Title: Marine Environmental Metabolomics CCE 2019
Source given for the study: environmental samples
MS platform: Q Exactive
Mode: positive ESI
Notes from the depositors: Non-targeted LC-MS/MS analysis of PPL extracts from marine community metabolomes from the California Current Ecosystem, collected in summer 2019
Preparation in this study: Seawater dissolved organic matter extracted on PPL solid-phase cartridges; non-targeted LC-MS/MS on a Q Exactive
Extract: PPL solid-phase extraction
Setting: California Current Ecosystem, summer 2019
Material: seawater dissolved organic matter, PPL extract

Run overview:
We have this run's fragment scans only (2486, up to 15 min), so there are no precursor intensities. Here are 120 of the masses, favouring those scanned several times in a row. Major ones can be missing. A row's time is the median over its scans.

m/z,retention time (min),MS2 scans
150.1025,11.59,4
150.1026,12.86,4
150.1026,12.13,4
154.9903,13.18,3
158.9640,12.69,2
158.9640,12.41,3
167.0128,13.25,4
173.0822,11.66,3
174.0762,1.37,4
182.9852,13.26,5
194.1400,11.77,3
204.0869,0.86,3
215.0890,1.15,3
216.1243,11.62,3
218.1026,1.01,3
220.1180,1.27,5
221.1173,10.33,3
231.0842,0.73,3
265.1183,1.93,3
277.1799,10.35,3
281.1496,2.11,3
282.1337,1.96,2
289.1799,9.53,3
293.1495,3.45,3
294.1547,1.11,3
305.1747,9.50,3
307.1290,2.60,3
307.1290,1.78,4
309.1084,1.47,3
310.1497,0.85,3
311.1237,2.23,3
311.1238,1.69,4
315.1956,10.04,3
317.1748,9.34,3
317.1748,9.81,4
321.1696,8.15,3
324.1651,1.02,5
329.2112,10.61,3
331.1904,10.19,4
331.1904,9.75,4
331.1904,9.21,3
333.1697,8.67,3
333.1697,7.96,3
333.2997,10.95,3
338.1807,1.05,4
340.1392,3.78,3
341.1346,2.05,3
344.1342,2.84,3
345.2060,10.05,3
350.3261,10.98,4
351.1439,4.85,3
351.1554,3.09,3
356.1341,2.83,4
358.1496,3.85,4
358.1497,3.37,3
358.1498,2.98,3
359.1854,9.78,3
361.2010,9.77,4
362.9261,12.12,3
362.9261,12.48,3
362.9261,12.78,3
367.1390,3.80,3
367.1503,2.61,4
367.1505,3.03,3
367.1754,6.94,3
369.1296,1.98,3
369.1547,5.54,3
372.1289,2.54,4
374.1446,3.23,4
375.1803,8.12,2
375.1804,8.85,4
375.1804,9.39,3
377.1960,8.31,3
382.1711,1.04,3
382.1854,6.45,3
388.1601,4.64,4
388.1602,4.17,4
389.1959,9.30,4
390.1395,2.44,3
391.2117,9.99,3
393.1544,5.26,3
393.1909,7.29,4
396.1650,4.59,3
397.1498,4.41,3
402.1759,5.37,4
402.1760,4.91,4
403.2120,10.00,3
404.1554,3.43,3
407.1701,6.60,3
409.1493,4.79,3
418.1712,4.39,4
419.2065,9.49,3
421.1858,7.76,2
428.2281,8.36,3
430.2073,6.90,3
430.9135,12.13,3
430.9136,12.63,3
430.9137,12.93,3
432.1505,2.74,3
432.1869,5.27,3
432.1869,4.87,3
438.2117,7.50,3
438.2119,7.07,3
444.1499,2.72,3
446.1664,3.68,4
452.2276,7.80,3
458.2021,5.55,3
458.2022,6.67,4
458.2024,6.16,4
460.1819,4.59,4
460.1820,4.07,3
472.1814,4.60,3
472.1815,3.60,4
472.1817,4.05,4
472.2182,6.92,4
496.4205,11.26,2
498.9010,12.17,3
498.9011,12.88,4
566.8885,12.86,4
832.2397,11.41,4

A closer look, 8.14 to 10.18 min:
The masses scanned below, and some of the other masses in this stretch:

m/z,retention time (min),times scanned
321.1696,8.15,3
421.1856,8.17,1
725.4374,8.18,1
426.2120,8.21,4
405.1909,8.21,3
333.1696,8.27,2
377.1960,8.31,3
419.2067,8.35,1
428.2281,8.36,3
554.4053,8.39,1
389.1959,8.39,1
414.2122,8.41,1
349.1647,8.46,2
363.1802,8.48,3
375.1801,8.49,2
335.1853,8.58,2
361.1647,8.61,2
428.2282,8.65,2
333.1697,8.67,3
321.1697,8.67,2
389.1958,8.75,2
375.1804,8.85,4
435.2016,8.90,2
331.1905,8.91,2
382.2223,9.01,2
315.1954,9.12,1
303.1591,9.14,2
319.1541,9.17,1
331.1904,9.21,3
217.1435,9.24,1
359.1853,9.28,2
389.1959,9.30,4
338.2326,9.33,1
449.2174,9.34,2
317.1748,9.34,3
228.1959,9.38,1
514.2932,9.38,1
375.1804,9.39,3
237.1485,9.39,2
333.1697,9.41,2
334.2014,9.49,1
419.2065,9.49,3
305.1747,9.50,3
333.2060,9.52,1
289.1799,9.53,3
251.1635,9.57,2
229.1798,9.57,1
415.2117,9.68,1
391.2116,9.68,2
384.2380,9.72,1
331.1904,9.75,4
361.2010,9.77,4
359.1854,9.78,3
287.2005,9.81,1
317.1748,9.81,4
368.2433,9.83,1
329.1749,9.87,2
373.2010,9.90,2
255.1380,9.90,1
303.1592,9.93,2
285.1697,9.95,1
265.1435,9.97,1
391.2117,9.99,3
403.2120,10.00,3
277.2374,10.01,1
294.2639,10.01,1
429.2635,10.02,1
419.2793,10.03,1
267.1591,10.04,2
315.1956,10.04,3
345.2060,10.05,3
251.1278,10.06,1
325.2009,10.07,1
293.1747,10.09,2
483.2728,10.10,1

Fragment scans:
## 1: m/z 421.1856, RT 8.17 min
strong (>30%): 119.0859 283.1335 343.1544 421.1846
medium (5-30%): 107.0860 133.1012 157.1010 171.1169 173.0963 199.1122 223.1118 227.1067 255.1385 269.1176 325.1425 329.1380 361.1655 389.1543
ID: C22H29O8+; most likely C22H28O8 as [M+H]+. No structure assigned. Estimated probability 0.83.

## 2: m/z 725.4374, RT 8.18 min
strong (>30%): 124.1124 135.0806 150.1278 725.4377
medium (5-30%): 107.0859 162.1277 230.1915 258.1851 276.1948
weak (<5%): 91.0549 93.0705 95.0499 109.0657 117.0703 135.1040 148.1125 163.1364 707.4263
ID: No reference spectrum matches. Ranked ion formulas (unconfirmed): C41H61N2O9+, score 0.48. By mass alone: 162.1277 C11H16N+, 150.1278 C10H16N+, 135.0806 C9H11O+, 124.1124 C8H14N+, 107.0859 C8H11+.

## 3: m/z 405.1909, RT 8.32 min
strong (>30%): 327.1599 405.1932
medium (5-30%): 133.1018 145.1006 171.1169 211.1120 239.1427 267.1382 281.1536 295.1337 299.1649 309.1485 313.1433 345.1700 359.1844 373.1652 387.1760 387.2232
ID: C22H29O7+; most likely C22H28O7 as [M+H]+. No structure assigned. Estimated probability 0.85.

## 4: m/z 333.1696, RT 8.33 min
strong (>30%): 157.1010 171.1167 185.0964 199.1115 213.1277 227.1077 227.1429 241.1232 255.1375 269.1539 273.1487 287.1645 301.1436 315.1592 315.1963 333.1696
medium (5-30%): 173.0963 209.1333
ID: Composition C19H25O5+; not identified further. Estimated probability 1.00.

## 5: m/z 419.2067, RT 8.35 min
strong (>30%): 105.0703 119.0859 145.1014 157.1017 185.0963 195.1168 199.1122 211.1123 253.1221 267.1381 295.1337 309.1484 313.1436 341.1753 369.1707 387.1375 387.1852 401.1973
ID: Tentative composition C23H31O7+. Estimated probability 0.88.

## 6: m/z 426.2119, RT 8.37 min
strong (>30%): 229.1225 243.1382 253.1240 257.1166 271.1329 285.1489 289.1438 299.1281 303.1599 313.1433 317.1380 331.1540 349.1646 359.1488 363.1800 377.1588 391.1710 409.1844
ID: C21H32NO8+; most likely C21H28O8 as [M+NH4]+. No structure assigned. Estimated probability 0.97.

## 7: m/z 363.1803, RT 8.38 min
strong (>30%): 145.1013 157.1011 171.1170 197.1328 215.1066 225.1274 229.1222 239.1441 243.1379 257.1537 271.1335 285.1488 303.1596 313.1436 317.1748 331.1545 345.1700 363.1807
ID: Composition C20H27O6+; not identified further. Estimated probability 1.00.

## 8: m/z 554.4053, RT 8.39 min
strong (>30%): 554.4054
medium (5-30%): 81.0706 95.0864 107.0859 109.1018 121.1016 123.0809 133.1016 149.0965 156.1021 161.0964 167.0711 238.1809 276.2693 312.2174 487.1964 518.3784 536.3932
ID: Composition C31H56NO7+; not identified further. Estimated probability 0.91.

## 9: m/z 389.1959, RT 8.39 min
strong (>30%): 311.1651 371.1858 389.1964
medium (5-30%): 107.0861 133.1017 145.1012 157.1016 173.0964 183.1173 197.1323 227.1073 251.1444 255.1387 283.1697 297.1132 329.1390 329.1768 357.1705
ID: Composition C22H29O6+; not identified further. Estimated probability 1.00.

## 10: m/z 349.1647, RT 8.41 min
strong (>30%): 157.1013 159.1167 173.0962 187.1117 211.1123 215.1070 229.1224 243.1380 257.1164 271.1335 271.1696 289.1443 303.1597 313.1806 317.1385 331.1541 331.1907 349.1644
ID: Composition C19H25O6+; not identified further. Estimated probability 1.00.

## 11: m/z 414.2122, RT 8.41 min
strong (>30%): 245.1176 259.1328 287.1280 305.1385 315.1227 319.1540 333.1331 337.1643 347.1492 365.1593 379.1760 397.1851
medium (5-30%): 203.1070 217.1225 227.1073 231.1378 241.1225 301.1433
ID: C20H32NO8+; most likely C20H28O8 as [M+NH4]+. No structure assigned. Estimated probability 0.98.

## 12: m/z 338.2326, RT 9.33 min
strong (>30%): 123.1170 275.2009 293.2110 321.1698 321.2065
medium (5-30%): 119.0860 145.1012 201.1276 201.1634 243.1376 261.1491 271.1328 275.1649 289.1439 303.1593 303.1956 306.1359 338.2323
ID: C19H32NO4+; most likely C19H28O4 as [M+NH4]+. No structure assigned. Estimated probability 0.93.

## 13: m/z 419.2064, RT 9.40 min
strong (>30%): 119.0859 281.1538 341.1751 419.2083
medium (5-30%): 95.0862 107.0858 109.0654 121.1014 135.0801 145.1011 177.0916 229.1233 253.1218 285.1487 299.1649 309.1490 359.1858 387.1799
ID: Composition C23H31O7+; not identified further. Estimated probability 0.99. Likely class: Prenol lipids.

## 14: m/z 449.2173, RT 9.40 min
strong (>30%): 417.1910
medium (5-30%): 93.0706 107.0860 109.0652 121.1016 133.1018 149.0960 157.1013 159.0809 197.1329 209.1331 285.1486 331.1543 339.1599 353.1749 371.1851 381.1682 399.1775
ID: C24H33O8+; most likely C24H32O8 as [M+H]+. No structure assigned. Estimated probability 0.92.

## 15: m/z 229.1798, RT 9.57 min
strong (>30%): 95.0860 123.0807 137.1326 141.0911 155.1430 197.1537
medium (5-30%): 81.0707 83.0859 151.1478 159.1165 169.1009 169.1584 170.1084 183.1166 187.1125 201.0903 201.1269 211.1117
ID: C13H25O3+; most likely C13H24O3 as [M+H]+. No structure assigned. Estimated probability 0.95.

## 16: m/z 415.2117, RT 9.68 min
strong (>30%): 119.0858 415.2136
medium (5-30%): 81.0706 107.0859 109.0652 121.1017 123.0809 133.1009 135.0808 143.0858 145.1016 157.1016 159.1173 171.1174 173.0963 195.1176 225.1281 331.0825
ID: Composition C24H31O6+; not identified further. Estimated probability 0.99.

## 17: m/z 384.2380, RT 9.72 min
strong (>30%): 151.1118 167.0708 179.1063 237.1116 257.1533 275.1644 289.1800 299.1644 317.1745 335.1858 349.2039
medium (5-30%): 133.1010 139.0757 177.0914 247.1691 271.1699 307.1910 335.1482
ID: C20H34NO6+; most likely C20H30O6 as [M+NH4]+. No structure assigned. Estimated probability 0.99.

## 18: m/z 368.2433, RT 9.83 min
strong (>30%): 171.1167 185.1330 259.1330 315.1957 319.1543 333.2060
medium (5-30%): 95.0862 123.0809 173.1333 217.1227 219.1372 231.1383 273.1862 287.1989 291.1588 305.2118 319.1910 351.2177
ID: C20H34NO5+; most likely C20H30O5 as [M+NH4]+. No structure assigned. Estimated probability 0.97.

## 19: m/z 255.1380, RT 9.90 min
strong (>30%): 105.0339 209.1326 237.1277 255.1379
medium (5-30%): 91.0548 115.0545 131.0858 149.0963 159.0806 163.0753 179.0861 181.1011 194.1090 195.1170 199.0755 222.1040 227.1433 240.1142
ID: Composition C17H19O2+; not identified further. Estimated probability 1.00.

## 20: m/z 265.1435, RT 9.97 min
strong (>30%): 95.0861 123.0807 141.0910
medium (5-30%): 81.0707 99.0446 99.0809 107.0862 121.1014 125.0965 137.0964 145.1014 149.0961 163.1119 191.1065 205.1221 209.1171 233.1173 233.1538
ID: Composition C15H21O4+; not identified further. Estimated probability 1.00.

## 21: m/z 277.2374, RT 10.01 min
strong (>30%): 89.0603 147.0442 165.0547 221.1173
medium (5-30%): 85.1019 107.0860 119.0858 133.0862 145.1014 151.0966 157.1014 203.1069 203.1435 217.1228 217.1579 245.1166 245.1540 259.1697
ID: [M+H]+ of C15H32O4; best candidate, uncertain: 2-[2-(2-nonoxyethoxy)ethoxy]ethanol, CCCCCCCCCOCCOCCOCCO.

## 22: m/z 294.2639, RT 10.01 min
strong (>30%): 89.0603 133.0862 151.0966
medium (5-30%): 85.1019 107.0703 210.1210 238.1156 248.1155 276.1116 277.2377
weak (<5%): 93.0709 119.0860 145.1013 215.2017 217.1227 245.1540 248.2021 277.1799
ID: Elutes with scan 21, and together they fit one molecule, C15H32O4, as [M+H]+ there and [M+NH4]+ here. That would make the ion C15H36NO4+.
Ranked candidates for C15H32O4 [M+NH4]+: 45% 2-[2-(2-nonoxyethoxy)ethoxy]ethanol, CCCCCCCCCOCCOCCOCCO; 4% 2-[2-[2-(7-methyloctoxy)ethoxy]ethoxy]ethanol, CC(C)CCCCCCOCCOCCOCCO; 51% something else

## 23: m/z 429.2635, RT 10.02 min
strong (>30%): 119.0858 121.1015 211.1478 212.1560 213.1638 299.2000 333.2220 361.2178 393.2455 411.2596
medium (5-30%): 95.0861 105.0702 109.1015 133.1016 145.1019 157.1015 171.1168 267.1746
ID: Composition C26H37O5+; not identified further. Estimated probability 1.00.

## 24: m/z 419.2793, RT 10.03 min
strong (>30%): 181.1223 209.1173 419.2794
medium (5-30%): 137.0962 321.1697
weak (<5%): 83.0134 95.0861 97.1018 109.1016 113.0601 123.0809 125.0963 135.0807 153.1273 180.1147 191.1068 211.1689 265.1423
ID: Composition C25H39O5+; not identified further. Estimated probability 1.00.

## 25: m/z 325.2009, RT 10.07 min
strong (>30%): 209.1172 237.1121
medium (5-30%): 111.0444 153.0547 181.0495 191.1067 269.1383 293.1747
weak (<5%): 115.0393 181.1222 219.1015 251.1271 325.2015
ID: C18H29O5+; most likely C18H28O5 as [M+H]+. No structure assigned. Estimated probability 0.84.

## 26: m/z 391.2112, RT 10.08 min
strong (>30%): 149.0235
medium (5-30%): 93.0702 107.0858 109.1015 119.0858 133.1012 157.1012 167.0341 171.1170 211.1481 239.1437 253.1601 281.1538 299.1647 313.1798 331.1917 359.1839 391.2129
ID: C22H31O6+; most likely C22H30O6 as [M+H]+. No structure assigned. Estimated probability 0.85.

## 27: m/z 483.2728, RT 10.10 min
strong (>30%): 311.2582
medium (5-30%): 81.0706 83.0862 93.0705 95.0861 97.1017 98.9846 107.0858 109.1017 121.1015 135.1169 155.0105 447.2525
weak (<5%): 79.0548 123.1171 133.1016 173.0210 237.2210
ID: C22H44O9P+; most likely C22H43O9P as [M+H]+. No structure assigned. Estimated probability 0.98.

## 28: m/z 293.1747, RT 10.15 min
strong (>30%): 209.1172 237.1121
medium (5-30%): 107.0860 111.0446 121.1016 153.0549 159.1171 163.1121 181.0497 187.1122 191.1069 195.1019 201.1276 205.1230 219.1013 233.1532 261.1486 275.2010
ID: C17H25O4+; most likely C17H24O4 as [M+H]+. No structure assigned. Estimated probability 0.80.

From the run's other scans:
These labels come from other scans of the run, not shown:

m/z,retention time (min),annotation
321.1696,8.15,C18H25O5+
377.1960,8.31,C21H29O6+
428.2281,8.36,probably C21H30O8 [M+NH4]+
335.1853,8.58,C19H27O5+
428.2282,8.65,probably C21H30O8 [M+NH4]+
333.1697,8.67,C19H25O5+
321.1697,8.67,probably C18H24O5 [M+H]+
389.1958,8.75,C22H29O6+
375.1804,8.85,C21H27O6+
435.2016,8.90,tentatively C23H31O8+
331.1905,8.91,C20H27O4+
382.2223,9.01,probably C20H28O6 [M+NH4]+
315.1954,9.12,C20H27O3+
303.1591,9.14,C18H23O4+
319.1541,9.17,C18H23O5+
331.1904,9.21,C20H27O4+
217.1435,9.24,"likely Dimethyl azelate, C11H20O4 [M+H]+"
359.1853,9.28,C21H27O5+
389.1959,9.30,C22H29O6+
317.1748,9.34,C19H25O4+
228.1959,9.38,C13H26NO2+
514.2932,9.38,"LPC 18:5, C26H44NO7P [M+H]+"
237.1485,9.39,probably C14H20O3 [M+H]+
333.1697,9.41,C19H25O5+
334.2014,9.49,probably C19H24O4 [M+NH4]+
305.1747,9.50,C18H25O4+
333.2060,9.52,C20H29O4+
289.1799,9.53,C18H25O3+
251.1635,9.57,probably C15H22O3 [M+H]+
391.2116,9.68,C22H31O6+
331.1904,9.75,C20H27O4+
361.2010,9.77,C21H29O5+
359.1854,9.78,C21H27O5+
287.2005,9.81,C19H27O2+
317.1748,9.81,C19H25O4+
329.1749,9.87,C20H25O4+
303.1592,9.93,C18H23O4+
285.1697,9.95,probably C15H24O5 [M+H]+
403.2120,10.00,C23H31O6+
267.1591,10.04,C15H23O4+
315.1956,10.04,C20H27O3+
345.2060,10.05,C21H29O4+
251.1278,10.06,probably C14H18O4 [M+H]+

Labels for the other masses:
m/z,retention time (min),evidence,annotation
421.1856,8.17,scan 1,probably C22H28O8 [M+H]+
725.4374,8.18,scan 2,unknown
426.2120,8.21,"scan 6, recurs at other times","probably C21H28O8 [M+NH4]+ (perhaps background, or a peak's tail)"
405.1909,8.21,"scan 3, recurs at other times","probably C22H28O7 [M+H]+ (perhaps background, or a peak's tail)"
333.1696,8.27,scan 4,C19H25O5+
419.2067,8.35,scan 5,tentatively C23H31O7+
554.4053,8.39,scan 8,C31H56NO7+
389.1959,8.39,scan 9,C22H29O6+
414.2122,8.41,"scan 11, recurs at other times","probably C20H28O8 [M+NH4]+ (perhaps background, or a peak's tail)"
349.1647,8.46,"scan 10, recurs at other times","C19H25O6+ (perhaps background, or a peak's tail)"
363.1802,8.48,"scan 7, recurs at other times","C20H27O6+ (perhaps background, or a peak's tail)"
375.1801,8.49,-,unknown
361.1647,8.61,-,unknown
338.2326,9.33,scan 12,probably C19H28O4 [M+NH4]+
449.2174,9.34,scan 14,probably C24H32O8 [M+H]+
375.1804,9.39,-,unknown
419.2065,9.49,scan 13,C23H31O7+
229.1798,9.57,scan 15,probably C13H24O3 [M+H]+
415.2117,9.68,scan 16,C24H31O6+
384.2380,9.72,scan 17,probably C20H30O6 [M+NH4]+
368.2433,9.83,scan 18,probably C20H30O5 [M+NH4]+
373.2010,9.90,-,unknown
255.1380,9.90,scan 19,C17H19O2+
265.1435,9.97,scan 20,C15H21O4+
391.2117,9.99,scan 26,probably C22H30O6 [M+H]+
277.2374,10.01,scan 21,"tentatively 2-[2-(2-nonoxyethoxy)ethoxy]ethanol, C15H32O4 [M+H]+, usually a lab contaminant"
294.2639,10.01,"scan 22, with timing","probably [M+NH4]+ of the molecule that gives 277.2374 (tentatively 2-[2-(2-nonoxyethoxy)ethoxy]ethanol), usually a lab contaminant"
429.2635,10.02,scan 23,C26H37O5+
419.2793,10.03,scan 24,C25H39O5+
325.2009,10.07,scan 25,probably C18H28O5 [M+H]+
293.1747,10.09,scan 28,probably C17H24O4 [M+H]+
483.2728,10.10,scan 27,probably C22H43O9P [M+H]+

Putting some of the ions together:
- At 10.01 min, 2 masses probably come from one molecule, tentatively 2-[2-(2-nonoxyethoxy)ethoxy]ethanol (C15H32O4), usually a lab contaminant: 277.2374 [M+H]+ and 294.2639 [M+NH4]+.